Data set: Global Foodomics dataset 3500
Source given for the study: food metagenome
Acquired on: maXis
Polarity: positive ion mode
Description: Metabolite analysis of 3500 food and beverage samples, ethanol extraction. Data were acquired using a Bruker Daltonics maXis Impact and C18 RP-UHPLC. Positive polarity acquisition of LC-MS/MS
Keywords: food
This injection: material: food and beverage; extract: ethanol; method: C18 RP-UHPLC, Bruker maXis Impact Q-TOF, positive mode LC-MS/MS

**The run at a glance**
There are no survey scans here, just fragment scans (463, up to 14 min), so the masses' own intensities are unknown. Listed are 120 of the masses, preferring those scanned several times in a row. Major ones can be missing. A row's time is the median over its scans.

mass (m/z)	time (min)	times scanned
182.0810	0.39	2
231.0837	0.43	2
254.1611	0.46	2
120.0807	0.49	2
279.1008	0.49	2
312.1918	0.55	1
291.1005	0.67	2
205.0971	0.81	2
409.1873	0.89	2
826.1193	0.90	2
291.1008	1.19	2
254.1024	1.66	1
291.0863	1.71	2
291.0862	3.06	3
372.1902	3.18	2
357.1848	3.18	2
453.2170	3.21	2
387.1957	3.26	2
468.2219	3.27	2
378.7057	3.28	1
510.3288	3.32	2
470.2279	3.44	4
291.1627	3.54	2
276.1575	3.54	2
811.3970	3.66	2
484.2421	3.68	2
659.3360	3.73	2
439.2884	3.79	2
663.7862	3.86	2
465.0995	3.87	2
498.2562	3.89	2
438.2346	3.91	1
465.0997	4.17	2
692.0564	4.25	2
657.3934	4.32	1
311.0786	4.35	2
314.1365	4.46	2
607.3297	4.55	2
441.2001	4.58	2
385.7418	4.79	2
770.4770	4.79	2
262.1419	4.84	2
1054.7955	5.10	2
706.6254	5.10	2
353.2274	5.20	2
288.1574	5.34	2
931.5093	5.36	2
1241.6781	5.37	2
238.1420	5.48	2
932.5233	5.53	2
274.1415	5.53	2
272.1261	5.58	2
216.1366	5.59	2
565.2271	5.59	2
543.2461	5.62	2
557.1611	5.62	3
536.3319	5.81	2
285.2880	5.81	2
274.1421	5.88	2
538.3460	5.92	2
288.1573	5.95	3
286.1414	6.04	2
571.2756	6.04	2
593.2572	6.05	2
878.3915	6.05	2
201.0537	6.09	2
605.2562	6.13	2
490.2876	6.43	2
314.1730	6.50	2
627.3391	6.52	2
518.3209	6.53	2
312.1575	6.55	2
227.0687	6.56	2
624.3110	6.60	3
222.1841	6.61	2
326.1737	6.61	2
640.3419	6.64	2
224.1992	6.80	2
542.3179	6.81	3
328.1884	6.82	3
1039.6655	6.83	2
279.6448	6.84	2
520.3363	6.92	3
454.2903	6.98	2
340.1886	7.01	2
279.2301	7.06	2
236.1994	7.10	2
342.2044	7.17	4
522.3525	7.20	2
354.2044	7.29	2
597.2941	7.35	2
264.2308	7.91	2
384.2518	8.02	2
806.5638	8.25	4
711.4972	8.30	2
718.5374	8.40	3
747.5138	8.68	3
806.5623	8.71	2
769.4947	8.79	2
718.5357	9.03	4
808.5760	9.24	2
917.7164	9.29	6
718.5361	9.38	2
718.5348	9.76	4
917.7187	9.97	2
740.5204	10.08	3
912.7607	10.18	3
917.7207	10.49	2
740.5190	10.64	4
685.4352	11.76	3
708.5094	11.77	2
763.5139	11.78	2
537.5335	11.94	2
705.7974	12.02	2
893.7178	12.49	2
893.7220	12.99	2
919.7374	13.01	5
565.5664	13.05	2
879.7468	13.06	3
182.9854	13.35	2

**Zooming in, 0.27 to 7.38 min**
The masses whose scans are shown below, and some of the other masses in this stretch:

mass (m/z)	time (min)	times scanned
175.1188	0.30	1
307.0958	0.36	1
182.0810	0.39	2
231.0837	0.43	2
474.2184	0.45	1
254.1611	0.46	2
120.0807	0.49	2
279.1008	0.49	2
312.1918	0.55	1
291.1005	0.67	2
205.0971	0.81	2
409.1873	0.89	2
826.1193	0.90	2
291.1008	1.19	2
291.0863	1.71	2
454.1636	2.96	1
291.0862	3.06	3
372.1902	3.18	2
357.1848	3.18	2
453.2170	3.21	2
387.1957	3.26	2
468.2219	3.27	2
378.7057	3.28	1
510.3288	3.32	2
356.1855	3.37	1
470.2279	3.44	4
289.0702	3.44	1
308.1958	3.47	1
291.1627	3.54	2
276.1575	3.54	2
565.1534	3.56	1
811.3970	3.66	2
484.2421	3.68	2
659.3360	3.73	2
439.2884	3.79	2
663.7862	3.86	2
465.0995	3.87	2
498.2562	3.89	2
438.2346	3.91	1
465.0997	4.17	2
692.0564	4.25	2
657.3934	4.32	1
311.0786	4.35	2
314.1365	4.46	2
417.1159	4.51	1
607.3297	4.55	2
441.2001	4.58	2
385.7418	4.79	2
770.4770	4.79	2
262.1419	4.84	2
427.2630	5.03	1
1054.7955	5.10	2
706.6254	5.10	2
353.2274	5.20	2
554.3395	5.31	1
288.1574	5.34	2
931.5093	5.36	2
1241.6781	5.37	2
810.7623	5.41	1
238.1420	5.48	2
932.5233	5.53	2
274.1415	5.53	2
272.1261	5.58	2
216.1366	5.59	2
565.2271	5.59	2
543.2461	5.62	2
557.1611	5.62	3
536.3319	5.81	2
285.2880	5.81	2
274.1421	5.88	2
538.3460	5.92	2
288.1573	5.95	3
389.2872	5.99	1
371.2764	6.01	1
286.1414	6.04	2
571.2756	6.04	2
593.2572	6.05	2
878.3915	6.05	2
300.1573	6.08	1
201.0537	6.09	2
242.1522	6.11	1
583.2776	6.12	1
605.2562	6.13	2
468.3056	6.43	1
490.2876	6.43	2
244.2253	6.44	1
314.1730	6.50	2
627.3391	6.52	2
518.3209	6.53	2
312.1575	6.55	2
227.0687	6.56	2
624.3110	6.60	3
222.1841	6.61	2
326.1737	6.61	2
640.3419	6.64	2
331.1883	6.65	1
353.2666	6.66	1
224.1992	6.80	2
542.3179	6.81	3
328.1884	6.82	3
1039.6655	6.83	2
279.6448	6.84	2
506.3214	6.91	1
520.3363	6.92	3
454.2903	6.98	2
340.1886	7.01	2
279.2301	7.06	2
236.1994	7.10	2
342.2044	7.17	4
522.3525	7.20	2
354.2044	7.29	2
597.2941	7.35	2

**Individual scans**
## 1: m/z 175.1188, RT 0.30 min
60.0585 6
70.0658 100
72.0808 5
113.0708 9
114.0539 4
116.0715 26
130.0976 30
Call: [M+H]+ of C6H14N4O2, probably Arginine, NC(N)=NCCCC(N)C(=O)O. Class: Carboxylic acids and derivatives.
Peak assignments:
- 70.0658: C4H8N+
- 72.0808: C4H10N+
- 113.0708: C5H9N2O+ (CH6N2O lost)
- 114.0539: C5H8NO2+ (CH7N3 lost)
- 130.0976: C5H12N3O+ (CH3NO lost)
Candidates for C6H14N4O2 [M+H]+, with the chance of each:
- 0.83 Arginine, NC(N)=NCCCC(N)C(=O)O
- 0.17 something else

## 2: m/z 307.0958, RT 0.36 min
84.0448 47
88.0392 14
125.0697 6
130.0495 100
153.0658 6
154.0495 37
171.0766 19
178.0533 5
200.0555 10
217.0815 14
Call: Composition C11H19N2O6S+; not identified further. Class: Carboxylic acids and derivatives.
Peak assignments:
- 84.0448: C4H6NO+
- 88.0392: C3H6NO2+
- 125.0697: C6H9N2O+
- 130.0495: C5H8NO3+
- 153.0658: C7H9N2O2+
- 154.0495: C7H8NO3+
- 171.0766: C7H11N2O3+
- 178.0533: C6H12NO3S+
- 200.0555: C8H10NO5+
- 217.0815: C8H13N2O5+ (C3H6OS lost)
Candidates for C11H18N2O6S [M+H]+, with the chance of each:
- 0.26 Glutamyl-S-(C3H5)-Cysteine sulfoxide, CC=C[S+]([O-])CC(NC(=O)CCC(N)C(=O)O)C(=O)O
- 0.74 something else

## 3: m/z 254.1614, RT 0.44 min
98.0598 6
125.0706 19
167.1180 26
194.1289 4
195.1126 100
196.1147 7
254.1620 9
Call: Tentatively Verpacamide A, NC(N)=NCCCC1NC(=O)C2CCCN2C1=O or a related isomer (C11H19N5O2, [M+H]+). Class: Carboxylic acids and derivatives.
Peak assignments:
- 98.0598: C5H8NO+
- 125.0706: C6H9N2O+
- 167.1180: C9H15N2O+ (C2H5N3O lost)
- 194.1289: C10H16N3O+ (CH4N2O lost)
- 195.1126: C10H15N2O2+ (CH5N3 lost)
- 254.1620: C11H20N5O2+ precursor

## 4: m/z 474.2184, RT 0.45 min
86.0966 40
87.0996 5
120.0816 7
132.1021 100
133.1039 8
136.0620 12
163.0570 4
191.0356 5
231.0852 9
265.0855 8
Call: Ion C19H32N5O9+, likely [M+H]+ of C19H31N5O9; structure open. A better scan would help confirm this.
Peak assignments:
- 86.0966: C5H12N+
- 132.1021: C6H14NO2+
Candidates for C19H31N5O9 [M+H]+, with the chance of each:
- 0.13 CC(C)C(N)C(=O)NC(CC(=O)O)C(=O)NCC(=O)N1CCCC1C(=O)NC(CO)C(=O)O (in silico)
- 0.87 something else

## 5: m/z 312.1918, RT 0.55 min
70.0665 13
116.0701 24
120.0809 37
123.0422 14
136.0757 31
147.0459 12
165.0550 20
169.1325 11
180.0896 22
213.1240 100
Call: [M+H]+ of C15H25N3O4; probably Val-pro-pro, CC(C)C(N)C(=O)N1CCCC1C(=O)N1CCCC1C(=O)O or a near isomer. Class: Polypeptides.
Peak assignments:
- 116.0701: C5H10NO2+
- 120.0809: C8H10N+
- 123.0422: C5H5N3O+•
- 136.0757: C8H10NO+
- 169.1325: C9H17N2O+
- 213.1240: C13H15N3+•

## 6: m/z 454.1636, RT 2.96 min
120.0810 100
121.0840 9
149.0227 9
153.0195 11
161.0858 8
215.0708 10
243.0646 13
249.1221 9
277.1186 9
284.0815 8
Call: Ion C20H28N3O7S+, likely [M+H]+ of C20H27N3O7S; structure open.
Peak assignments:
- 120.0810: C8H10N+
- 149.0227: C8H5O3+
- 249.1221: C13H17N2O3+
Candidates for C20H27N3O7S [M+H]+, with the chance of each:
- 0.16 C=CC[S+]([O-])CC(NC(=O)C(Cc1ccccc1)NC(=O)CCC(N)C(=O)O)C(=O)O (in silico)
- 0.84 something else

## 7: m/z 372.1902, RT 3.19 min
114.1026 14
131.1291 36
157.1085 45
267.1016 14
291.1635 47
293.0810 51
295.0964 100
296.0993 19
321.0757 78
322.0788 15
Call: Low-mass fragments fit 131.1291 C5H15N4+. Formula: undetermined. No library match.

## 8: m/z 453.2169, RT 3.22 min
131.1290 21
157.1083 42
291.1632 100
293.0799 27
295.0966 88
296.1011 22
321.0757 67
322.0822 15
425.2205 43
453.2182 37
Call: Precursor loses CO to 425.2205, C6H10O5 to 291.1632. Low-mass fragments fit 131.1290 C5H15N4+. Formula: undetermined. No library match.

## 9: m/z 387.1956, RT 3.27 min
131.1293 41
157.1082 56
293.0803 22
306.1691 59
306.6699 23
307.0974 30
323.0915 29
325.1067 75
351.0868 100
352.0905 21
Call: Low-mass fragments fit 131.1293 C5H15N4+. Formula: undetermined. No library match.

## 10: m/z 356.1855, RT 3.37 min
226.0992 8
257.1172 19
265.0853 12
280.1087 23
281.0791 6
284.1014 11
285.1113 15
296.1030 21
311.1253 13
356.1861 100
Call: Composition C21H26NO4+; not identified further.
Peak assignments:
- 257.1172: C16H17O3+ (C5H9NO lost)
- 280.1087: C18H16O3+•
- 284.1014: C17H16O4+•
- 285.1113: C17H17O4+ (C4H9N lost)
- 296.1030: C18H16O4+•
- 311.1253: C19H19O4+ (C2H7N lost)
- 356.1861: C21H26NO4+ precursor

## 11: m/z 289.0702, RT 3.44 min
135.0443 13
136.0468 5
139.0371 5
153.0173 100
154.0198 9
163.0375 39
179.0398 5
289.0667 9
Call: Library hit: Eriodictyol; C15H12O6; [M+H]+; Oc1cc(O)cc2c1C(=O)CC(c1ccc(O)c(O)c1)O2. The spectrum does not separate it from 3-(3,4-Dihydroxyphenyl)-1-(2,4,6-trihydroxyphenyl)prop-2-en-1-one (O=C(C=Cc1ccc(O)c(O)c1)c1c(O)cc(O)cc1O). Belongs to Phenylpropanoids and polyketides / Flavonoids.
Peak assignments:
- 135.0443: C8H7O2+
- 139.0371: C7H7O3+
- 153.0173: C7H5O4+
- 163.0375: C9H7O3+
- 289.0667: C15H13O6+ precursor

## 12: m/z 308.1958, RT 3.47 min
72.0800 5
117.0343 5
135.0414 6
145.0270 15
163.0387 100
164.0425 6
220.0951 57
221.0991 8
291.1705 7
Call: Composition C16H26N3O3+; not identified further. May be an in-source fragment.
Peak assignments:
- 72.0800: C4H10N+
- 145.0270: C9H5O2+
- 163.0387: C9H7O3+
- 220.0951: C12H14NO3+ (C4H12N2 lost)
- 291.1705: C16H23N2O3+ (NH3 lost)

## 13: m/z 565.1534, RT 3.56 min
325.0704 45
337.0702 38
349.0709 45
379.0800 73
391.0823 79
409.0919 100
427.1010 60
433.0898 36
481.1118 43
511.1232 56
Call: Isoschaftoside, C26H28O14, [M+H]+, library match (level 2). SMILES O=c1cc(-c2ccc(O)cc2)oc2c(C3OC(CO)C(O)C(O)C3O)c(O)c(C3OCC(O)C(O)C3O)c(O)c12. Compound class: Phenylpropanoids and polyketides / Flavonoids.
Peak assignments:
- 325.0704: C18H13O6+
- 337.0702: C19H13O6+
- 391.0823: C15H19O12+
- 427.1010: C22H19O9+
- 433.0898: C24H17O8+
- 481.1118: C25H21O10+
- 511.1232: C26H23O11+ (3 H2O lost)

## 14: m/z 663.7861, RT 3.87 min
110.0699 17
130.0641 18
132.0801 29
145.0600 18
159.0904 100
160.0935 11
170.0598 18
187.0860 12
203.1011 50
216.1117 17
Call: Low-mass fragments fit 159.0904 C10H11N2+, 132.0801 C9H10N+, 130.0641 C9H8N+. Formula: undetermined. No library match.

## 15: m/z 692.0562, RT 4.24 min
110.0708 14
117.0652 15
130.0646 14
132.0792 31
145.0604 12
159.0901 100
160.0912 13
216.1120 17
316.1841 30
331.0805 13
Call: Low-mass fragments fit 159.0901 C10H11N2+, 130.0646 C9H8N+. Formula: undetermined. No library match.

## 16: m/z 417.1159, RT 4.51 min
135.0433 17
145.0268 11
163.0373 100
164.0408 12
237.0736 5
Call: Tentatively O=C(C=Cc1ccc(O)c(O)c1)OCC(O)COC(=O)C=Cc1ccc(O)c(O)c1 or a related isomer (C21H20O9, [M+H]+).
Peak assignments:
- 135.0433: C8H7O2+
- 145.0268: C9H5O2+
- 163.0373: C9H7O3+
- 237.0736: C12H13O5+
Candidates for C21H20O9 [M+H]+, with the chance of each:
- 0.31 O=C(C=Cc1ccc(O)c(O)c1)OCC(O)COC(=O)C=Cc1ccc(O)c(O)c1
- 0.14 O=C(C=Cc1ccc(O)c(O)c1)OCC(CO)OC(=O)C=Cc1ccc(O)c(O)c1
- 0.55 something else

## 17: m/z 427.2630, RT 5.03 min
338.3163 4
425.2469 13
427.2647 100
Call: Best ion formula, uncertain: C21H40NaO7+. This ion alone may not settle the call.

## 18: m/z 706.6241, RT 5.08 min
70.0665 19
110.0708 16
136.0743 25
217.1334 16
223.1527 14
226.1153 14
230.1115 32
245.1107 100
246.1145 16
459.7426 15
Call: Formula: undetermined. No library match.

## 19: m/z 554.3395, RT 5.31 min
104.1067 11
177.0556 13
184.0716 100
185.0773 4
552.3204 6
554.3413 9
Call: Ion C26H53NO9P+, likely [M+H]+ of C26H52NO9P; structure open. Class: Glycerophospholipids.
Peak assignments:
- 104.1067: C5H14NO+
- 177.0556: C13H7N+•
- 184.0716: C5H15NO4P+
- 554.3413: C26H53NO9P+ precursor
Candidates for C26H52NO9P [M+H]+, with the chance of each:
- 0.09 CC(=O)OC(COCCCCCCCCCCCCCCCC(=O)O)COP(=O)([O-])OCC[N+](C)(C)C
- 0.91 something else

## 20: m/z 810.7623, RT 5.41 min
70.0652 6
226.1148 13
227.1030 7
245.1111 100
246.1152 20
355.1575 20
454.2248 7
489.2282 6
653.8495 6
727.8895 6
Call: Low-mass fragments fit 70.0652 C4H8N+. Formula: undetermined. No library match.

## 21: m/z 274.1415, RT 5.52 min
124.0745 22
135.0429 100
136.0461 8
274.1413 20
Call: [M+H]+ of C16H19NO3, probably Piperamide-C5:1, O=C(C=CCCc1ccc2c(c1)OCO2)N1CCCC1. Class: Benzodioxoles.
Peak assignments:
- 124.0745: C7H10NO+ (piece *C=CC(=O)N1CCCC1)
- 135.0429: C8H7O2+ methylenedioxybenzyl or methoxybenzoyl
- 274.1413: C16H20NO3+ precursor
Candidates for C16H19NO3 [M+H]+, with the chance of each:
- 0.71 Piperamide-C5:1, O=C(C=CCCc1ccc2c(c1)OCO2)N1CCCC1
- 0.29 something else

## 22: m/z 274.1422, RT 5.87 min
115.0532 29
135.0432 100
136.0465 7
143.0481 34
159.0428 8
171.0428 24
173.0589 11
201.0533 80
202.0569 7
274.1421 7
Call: Piperlonguminine, C16H19NO3, [M+H]+, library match (level 2). SMILES CC(C)CNC(=O)C=CC=Cc1ccc2c(c1)OCO2. Compound class: Organoheterocyclic compounds > Benzodioxoles.
Peak assignments:
- 115.0532: C9H7+
- 135.0432: C8H7O2+
- 143.0481: C10H7O+
- 159.0428: C10H7O2+
- 171.0428: C11H7O2+
- 173.0589: C11H9O2+ (piece *C=CC=Cc1ccc2c(c1)OCO2)
- 201.0533: C12H9O3+ (piece *C(=O)C=CC=Cc1ccc2c(c1)OCO2)
- 274.1421: C16H20NO3+ precursor

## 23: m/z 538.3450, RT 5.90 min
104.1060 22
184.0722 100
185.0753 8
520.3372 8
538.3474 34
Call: Ion C26H53NO8P+, likely [M+H]+ of C26H52NO8P; structure open. Class: Glycerophospholipids.
Peak assignments:
- 104.1060: C5H14NO+
- 184.0722: C5H15NO4P+
- 520.3372: C26H51NO7P+ (H2O lost)
- 538.3474: C26H53NO8P+ precursor

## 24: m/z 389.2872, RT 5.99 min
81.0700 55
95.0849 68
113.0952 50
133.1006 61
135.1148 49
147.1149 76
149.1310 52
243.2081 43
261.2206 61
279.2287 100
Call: Ion C21H41O6+, likely [M+H]+ of C21H40O6; structure open.
Peak assignments:
- 81.0700: C6H9+
- 95.0849: C7H11+
- 113.0952: C7H13O+
- 133.1006: C10H13+
- 147.1149: C11H15+
- 149.1310: C11H17+
- 243.2081: C18H27+
- 261.2206: C18H29O+
- 279.2287: C18H31O2+

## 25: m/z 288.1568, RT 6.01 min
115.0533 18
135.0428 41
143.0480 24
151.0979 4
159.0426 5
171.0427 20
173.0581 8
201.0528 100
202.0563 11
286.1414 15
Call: Composition C17H22NO3+; not identified further. Class: Benzodioxoles.
Peak assignments:
- 115.0533: C9H7+
- 135.0428: C8H7O2+
- 143.0480: C10H7O+
- 159.0426: C10H7O2+
- 171.0427: C11H7O2+
- 173.0581: C11H9O2+
- 201.0528: C12H9O3+ (C5H13N lost)

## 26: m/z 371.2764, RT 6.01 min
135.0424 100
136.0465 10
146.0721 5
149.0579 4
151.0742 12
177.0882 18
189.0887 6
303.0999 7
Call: Composition C21H39O5+; not identified further. This ion alone may not settle the call.
Peak assignments:
- 135.0424: C8H7O2+
- 149.0579: C9H9O2+
- 151.0742: C9H11O2+
- 189.0887: C12H13O2+

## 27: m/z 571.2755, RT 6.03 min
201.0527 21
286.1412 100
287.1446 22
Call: Composition C34H39N2O6+; not identified further. Class: Benzodioxoles.
Peak assignments:
- 201.0527: C12H9O3+
- 286.1412: C17H20NO3+

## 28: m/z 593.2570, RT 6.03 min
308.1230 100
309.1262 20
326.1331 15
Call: Composition C34H38N2NaO6+; not identified further.
Peak assignments:
- 308.1230: C17H19NNaO3+
- 326.1331: C17H21NNaO4+

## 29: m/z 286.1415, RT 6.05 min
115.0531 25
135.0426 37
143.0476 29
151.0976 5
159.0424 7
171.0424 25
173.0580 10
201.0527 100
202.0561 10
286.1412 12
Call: [M+H]+ of Piperine (C17H19NO3); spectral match. O=C(C=CC=Cc1ccc2c(c1)OCO2)N1CCCCC1. Belongs to Alkaloids and derivatives.
Peak assignments:
- 115.0531: C9H7+
- 135.0426: C8H7O2+
- 143.0476: C10H7O+
- 159.0424: C10H7O2+
- 171.0424: C11H7O2+
- 173.0580: C11H9O2+ (piece *C=CC=Cc1ccc2c(c1)OCO2)
- 201.0527: C12H9O3+ (piece *C(=O)C=CC=Cc1ccc2c(c1)OCO2)
- 286.1412: C17H20NO3+ precursor

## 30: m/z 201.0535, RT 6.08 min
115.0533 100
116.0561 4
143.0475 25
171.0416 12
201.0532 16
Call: Composition C12H9O3+; not identified further. Class: Benzodioxoles.
Peak assignments:
- 115.0533: C9H7+ (C3H2O3 lost)
- 143.0475: C10H7O+ (C2H2O2 lost)
- 201.0532: C12H9O3+ precursor

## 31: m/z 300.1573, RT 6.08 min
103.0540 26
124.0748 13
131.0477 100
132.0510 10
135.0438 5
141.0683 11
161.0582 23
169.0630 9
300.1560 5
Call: Ion C18H22NO3+, likely [M+H]+ of C18H21NO3; structure open. Class: Benzodioxoles.
Peak assignments:
- 103.0540: C8H7+
- 124.0748: C7H10NO+
- 131.0477: C9H7O+
- 135.0438: C8H7O2+
- 141.0683: C11H9+
- 161.0582: C10H9O2+
- 169.0630: C12H9O+
- 300.1560: C18H22NO3+ precursor

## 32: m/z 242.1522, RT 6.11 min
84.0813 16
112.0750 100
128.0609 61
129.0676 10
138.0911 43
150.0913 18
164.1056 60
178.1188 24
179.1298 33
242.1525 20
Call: Composition C16H20NO+; not identified further. Class: Piperidines.
Peak assignments:
- 84.0813: C5H10N+
- 112.0750: C6H10NO+
- 128.0609: C10H8+•
- 138.0911: C8H12NO+
- 150.0913: C9H12NO+ (C7H8 lost)
- 164.1056: C10H14NO+ (C6H6 lost)
- 179.1298: C11H17NO+•
- 242.1525: C16H20NO+ precursor

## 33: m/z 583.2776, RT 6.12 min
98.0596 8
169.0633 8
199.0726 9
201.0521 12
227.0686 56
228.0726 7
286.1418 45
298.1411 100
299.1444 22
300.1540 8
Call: Composition C35H39N2O6+; not identified further.
Peak assignments:
- 98.0596: C5H8NO+
- 169.0633: C12H9O+
- 201.0521: C12H9O3+
- 227.0686: C14H11O3+
- 286.1418: C17H20NO3+
- 298.1411: C18H20NO3+

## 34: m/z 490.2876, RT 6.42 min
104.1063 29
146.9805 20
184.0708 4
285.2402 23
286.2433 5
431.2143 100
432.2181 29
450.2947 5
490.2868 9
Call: Level 3: C22H46NO7P | [M+Na]+ | LPC 14:0 or isomer. Belongs to lysophosphatidylcholine.
Peak assignments:
- 104.1063: C5H14NO+
- 146.9805: C2H5NaO4P+
- 285.2402: C17H33O3+
- 431.2143: C19H37NaO7P+ (C3H9N lost)
- 490.2868: C22H46NNaO7P+ precursor

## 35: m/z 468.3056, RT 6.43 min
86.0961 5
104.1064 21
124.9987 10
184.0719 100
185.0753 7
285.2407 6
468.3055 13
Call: Appears at about the same time as scan 34, and together they fit one molecule, C22H46NO7P, as [M+Na]+ there and [M+H]+ here. Lipid: LPC 14:0 (C22H46NO7P, [M+H]+).
Peak assignments:
- 86.0961: C5H12N+
- 104.1064: C5H14NO+
- 124.9987: C2H6O4P+
- 184.0719: C5H15NO4P+
- 285.2407: C17H33O3+
- 468.3055: C22H47NO7P+ precursor

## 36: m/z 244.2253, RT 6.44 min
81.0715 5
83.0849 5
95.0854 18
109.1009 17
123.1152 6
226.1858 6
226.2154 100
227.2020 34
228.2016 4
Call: Composition C14H30NO2+; not identified further. Class: Organonitrogen compounds.
Peak assignments:
- 83.0849: C6H11+
- 95.0854: C7H11+
- 109.1009: C8H13+
- 123.1152: C9H15+
- 226.2154: C14H28NO+ (H2O lost)

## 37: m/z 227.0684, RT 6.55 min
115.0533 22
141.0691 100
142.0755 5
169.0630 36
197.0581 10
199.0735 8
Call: Composition C14H11O3+; not identified further.
Peak assignments:
- 115.0533: C9H7+
- 141.0691: C11H9+ (C3H2O3 lost)
- 169.0630: C12H9O+ (C2H2O2 lost)
- 197.0581: C13H9O2+ (CH2O lost)
- 199.0735: C13H11O2+ (CO lost)

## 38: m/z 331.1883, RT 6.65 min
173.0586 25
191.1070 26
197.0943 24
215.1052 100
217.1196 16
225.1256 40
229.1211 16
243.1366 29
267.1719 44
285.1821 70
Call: Level 2: carnosol | C20H26O4 | [M+H]+ | CC(C)c1cc2c(c(O)c1O)C13CCCC(C)(C)C1CC2OC3=O. Compound class: Lipids and lipid-like molecules / Prenol lipids.
Peak assignments:
- 173.0586: C11H9O2+
- 197.0943: C14H13O+
- 215.1052: C14H15O2+
- 217.1196: C14H17O2+
- 225.1256: C16H17O+
- 229.1211: C15H17O2+
- 243.1366: C16H19O2+ (C4H8O2 lost)
- 267.1719: C19H23O+ (CH2O2 + H2O lost)
- 285.1821: C19H25O2+ (CH2O2 lost)

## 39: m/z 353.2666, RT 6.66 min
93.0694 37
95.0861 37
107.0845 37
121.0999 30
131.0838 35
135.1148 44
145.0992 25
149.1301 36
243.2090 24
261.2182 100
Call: Lipid MG 18:3 (C21H36O4, [M+H]+); chains and positions are not fixed.
Peak assignments:
- 93.0694: C7H9+
- 95.0861: C7H11+
- 107.0845: C8H11+
- 121.0999: C9H13+
- 131.0838: C10H11+
- 145.0992: C11H13+
- 243.2090: C18H27+
- 261.2182: C18H29O+ (C3H8O3 lost)

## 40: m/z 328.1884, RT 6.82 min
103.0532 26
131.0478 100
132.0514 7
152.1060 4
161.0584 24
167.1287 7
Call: Composition C20H26NO3+; not identified further. Class: Benzodioxoles.
Peak assignments:
- 103.0532: C8H7+
- 131.0478: C9H7O+
- 152.1060: C9H14NO+
- 161.0584: C10H9O2+

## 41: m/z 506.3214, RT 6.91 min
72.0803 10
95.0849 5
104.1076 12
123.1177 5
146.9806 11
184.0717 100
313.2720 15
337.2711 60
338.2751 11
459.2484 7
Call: Ion C25H49NO7P+, likely [M+H]+ of C25H48NO7P; structure open. Class: Glycerophospholipids.
Peak assignments:
- 72.0803: C4H10N+
- 95.0849: C7H11+
- 184.0717: C5H15NO4P+
- 313.2720: C19H37O3+
- 337.2711: C21H37O3+
Candidates for C25H48NO7P [M+H]+, with the chance of each:
- 0.19 CCCCCC=CCC=CCCCCCCCC(=O)OCC(O)COP(=O)(O)OCCN(C)C (in silico)
- 0.07 CCCCCC=CCC=CCCCCCCCC(=O)OC(CO)COP(=O)(O)OCCN(C)C
- 0.74 something else

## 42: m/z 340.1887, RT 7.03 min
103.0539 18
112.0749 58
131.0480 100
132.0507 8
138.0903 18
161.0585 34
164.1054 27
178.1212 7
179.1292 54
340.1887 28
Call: Composition C21H26NO3+; not identified further. Class: Benzodioxoles.
Peak assignments:
- 103.0539: C8H7+
- 112.0749: C6H10NO+
- 131.0480: C9H7O+
- 138.0903: C8H12NO+
- 161.0585: C10H9O2+
- 164.1054: C10H14NO+
- 178.1212: C11H16NO+
- 179.1292: C11H17NO+•
- 340.1887: C21H26NO3+ precursor

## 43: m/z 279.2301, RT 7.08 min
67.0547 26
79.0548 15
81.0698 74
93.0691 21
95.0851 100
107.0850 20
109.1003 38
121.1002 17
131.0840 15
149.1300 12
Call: Lipid FA 18:3 (C18H30O2, [M+H]+), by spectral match. Belongs to fatty acid.
Peak assignments:
- 67.0547: C5H7+
- 79.0548: C6H7+
- 81.0698: C6H9+
- 93.0691: C7H9+
- 95.0851: C7H11+
- 107.0850: C8H11+
- 109.1003: C8H13+
- 121.1002: C9H13+
- 131.0840: C10H11+

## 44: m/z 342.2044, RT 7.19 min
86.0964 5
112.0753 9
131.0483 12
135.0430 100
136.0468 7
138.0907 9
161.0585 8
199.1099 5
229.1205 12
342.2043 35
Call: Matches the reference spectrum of Pipernonaline. Formula C21H27NO3, ion [M+H]+, structure O=C(C=CCCCCC=Cc1ccc2c(c1)OCO2)N1CCCCC1. Belongs to Organoheterocyclic compounds > Benzodioxoles.
Peak assignments:
- 86.0964: C5H12N+ (piece *N1CCCCC1)
- 112.0753: C6H10NO+ (piece *C(=O)N1CCCCC1)
- 131.0483: C9H7O+
- 135.0430: C8H7O2+
- 138.0907: C8H12NO+ (piece *C=CC(=O)N1CCCCC1)
- 161.0585: C10H9O2+ (piece *CC=Cc1ccc2c(c1)OCO2)
- 199.1099: C14H15O+
- 229.1205: C15H17O2+ (piece *C=CCCCCC=Cc1ccc2c(c1)OCO2)
- 342.2043: C21H28NO3+ precursor

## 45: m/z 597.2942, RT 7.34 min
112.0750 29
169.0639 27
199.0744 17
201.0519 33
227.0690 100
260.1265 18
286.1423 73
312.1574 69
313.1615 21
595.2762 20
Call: Ion C36H41N2O6+, likely [M+H]+ of C36H40N2O6; structure open. Class: Benzodioxoles.
Peak assignments:
- 112.0750: C6H10NO+
- 169.0639: C12H9O+
- 199.0744: C13H11O2+
- 227.0690: C14H11O3+
- 260.1265: C15H18NO3+
- 286.1423: C17H20NO3+
- 312.1574: C19H22NO3+
Candidates for C36H40N2O6 [M+H]+, with the chance of each:
- 0.07 O=C(C1C=CC(C=Cc2ccc3c(c2)OCO3)C(C=Cc2ccc3c(c2)OCO3)C1C(=O)N1CCCCC1)N1CCCCC1
- 0.05 Pipercyclobutanamide B, O=C(C=CC1C(C=CC=Cc2ccc3c(c2)OCO3)C(C(=O)N2CCCCC2)C1c1ccc2c(c1)OCO2)N1CCCCC1
- 0.04 O=C(C=CC1C(C=Cc2ccc3c(c2)OCO3)C(C=Cc2ccc3c(c2)OCO3)C1C(=O)N1CCCCC1)N1CCCCC1
- 0.04 O=C(C=CC1C(C=Cc2ccc3c(c2)OCO3)C(C=CC(=O)N2CCCCC2)C1c1ccc2c(c1)OCO2)N1CCCCC1 (in silico)
- 0.80 something else

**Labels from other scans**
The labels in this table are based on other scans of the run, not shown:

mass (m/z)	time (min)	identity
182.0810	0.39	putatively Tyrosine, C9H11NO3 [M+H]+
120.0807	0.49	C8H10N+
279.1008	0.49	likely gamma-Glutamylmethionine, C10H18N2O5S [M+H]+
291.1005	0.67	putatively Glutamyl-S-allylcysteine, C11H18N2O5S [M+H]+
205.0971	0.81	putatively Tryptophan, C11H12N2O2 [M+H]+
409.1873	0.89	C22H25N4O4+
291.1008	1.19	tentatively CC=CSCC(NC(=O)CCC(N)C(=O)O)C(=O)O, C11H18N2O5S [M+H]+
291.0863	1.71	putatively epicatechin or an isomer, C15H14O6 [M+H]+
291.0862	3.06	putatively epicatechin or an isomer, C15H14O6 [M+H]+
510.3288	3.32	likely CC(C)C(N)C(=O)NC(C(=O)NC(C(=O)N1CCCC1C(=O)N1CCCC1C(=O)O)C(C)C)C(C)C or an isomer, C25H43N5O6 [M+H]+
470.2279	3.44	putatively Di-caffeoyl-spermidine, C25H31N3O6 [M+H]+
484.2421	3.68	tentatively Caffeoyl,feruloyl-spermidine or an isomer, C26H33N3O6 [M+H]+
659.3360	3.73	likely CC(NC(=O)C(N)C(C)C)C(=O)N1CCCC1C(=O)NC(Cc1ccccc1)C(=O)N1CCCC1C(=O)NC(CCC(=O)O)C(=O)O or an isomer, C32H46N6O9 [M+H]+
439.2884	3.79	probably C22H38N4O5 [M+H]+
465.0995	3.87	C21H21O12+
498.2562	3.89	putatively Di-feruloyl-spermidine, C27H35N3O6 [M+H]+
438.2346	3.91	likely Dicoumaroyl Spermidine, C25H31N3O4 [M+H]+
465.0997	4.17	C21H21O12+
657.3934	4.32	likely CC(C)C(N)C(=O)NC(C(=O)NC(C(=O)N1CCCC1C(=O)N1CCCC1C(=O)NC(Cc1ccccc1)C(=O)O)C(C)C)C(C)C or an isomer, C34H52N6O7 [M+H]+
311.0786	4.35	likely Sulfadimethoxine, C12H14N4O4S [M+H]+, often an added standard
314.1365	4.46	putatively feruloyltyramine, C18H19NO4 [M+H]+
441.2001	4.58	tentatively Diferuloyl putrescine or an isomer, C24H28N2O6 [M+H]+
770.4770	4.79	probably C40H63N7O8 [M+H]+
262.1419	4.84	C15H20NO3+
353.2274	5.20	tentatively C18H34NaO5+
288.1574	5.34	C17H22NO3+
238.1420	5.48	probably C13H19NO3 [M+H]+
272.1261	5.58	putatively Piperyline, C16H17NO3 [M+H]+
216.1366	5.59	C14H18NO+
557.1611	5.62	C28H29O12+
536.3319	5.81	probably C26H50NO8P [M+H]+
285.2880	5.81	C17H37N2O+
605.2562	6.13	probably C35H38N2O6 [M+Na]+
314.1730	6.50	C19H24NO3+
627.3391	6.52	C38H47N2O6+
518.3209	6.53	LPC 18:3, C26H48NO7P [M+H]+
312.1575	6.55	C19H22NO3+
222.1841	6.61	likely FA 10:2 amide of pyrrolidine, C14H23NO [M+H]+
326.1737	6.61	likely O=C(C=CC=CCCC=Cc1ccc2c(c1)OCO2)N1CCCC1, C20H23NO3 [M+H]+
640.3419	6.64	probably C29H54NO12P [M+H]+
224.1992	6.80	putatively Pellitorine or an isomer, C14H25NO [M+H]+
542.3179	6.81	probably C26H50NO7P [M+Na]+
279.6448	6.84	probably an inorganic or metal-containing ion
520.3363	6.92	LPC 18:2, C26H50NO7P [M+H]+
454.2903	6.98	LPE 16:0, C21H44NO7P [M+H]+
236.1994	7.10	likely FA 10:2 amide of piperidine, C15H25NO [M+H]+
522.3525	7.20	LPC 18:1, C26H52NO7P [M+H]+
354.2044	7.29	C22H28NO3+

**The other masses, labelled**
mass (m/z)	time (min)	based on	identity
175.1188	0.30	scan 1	likely Arginine, C6H14N4O2 [M+H]+
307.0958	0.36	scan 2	C11H19N2O6S+
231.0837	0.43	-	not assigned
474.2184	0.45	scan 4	probably C19H31N5O9 [M+H]+
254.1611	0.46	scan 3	tentatively Verpacamide A or an isomer, C11H19N5O2 [M+H]+
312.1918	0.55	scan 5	likely Val-pro-pro or an isomer, C15H25N3O4 [M+H]+
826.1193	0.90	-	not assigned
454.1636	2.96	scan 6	probably C20H27N3O7S [M+H]+
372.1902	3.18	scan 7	not assigned
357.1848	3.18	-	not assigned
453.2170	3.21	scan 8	not assigned
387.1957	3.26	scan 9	not assigned
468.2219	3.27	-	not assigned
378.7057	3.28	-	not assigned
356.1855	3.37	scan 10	C21H26NO4+
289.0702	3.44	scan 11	putatively Eriodictyol or an isomer, C15H12O6 [M+H]+
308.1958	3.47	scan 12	C16H26N3O3+
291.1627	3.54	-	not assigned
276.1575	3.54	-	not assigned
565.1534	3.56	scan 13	putatively Isoschaftoside, C26H28O14 [M+H]+
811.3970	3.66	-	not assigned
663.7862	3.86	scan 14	not assigned
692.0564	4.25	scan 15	not assigned
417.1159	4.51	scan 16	tentatively O=C(C=Cc1ccc(O)c(O)c1)OCC(O)COC(=O)C=Cc1ccc(O)c(O)c1 or an isomer, C21H20O9 [M+H]+
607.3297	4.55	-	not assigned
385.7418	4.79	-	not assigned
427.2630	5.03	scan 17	tentatively C21H40NaO7+
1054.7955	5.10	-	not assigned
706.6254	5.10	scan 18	not assigned
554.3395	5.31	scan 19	probably C26H52NO9P [M+H]+
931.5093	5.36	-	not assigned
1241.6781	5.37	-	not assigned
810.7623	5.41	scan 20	not assigned
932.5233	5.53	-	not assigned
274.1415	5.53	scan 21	likely Piperamide-C5:1, C16H19NO3 [M+H]+
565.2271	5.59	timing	probably [2M+Na]+ of the molecule that gives 272.1261 (putatively Piperyline)
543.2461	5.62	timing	probably [2M+H]+ of the molecule that gives 272.1261 (putatively Piperyline)
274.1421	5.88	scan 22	putatively Piperlonguminine, C16H19NO3 [M+H]+
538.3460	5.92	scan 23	probably C26H52NO8P [M+H]+
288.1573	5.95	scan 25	C17H22NO3+
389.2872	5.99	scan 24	probably C21H40O6 [M+H]+
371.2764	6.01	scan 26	probably C21H39O5+
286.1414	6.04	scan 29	putatively Piperine, C17H19NO3 [M+H]+
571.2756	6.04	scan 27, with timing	probably [2M+H]+ of the molecule that gives 286.1414 (putatively Piperine)
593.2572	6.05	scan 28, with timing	probably [2M+Na]+ of the molecule that gives 286.1414 (putatively Piperine)
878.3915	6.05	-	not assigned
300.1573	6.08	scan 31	probably C18H21NO3 [M+H]+
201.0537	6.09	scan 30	C12H9O3+
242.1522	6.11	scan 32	C16H20NO+
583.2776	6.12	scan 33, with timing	probably [M+H]+ of the molecule that gives 605.2562 (C35H38N2O6)
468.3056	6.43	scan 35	LPC 14:0, C22H46NO7P [M+H]+
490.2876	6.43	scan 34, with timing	probably [M+Na]+ of the molecule that gives 468.3056 (LPC 14:0)
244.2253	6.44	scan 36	C14H30NO2+
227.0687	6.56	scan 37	C14H11O3+
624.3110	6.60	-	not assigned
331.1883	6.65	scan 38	putatively carnosol, C20H26O4 [M+H]+
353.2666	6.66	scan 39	MG 18:3, C21H36O4 [M+H]+
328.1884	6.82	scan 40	C20H26NO3+
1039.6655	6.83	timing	probably [2M+H]+ of the molecule that gives 542.3179 (C26H50NO7P)
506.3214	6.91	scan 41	probably C25H48NO7P [M+H]+
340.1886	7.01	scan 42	C21H26NO3+
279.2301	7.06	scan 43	putatively FA 18:3, C18H30O2 [M+H]+
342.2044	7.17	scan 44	putatively Pipernonaline, C21H27NO3 [M+H]+
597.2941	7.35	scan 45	probably C36H40N2O6 [M+H]+

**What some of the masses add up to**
- At 5.58 min, 3 masses probably come from one molecule, putatively Piperyline (C16H17NO3): 272.1261 [M+H]+, 543.2461 [2M+H]+ and 565.2271 [2M+Na]+.
- At 6.04 min, 3 masses probably come from one molecule, putatively Piperine (C17H19NO3): 286.1414 [M+H]+, 571.2756 [2M+H]+ and 593.2572 [2M+Na]+.
- At 6.13 min, 2 masses probably come from one molecule, C35H38N2O6: 605.2562 [M+Na]+ and 583.2776 [M+H]+.
- At 6.43 min, 2 masses probably come from one molecule, LPC 14:0 (C22H46NO7P): 468.3056 [M+H]+ and 490.2876 [M+Na]+.
- At 6.81 min, 2 masses probably come from one molecule, C26H50NO7P: 542.3179 [M+Na]+ and 1039.6655 [2M+H]+.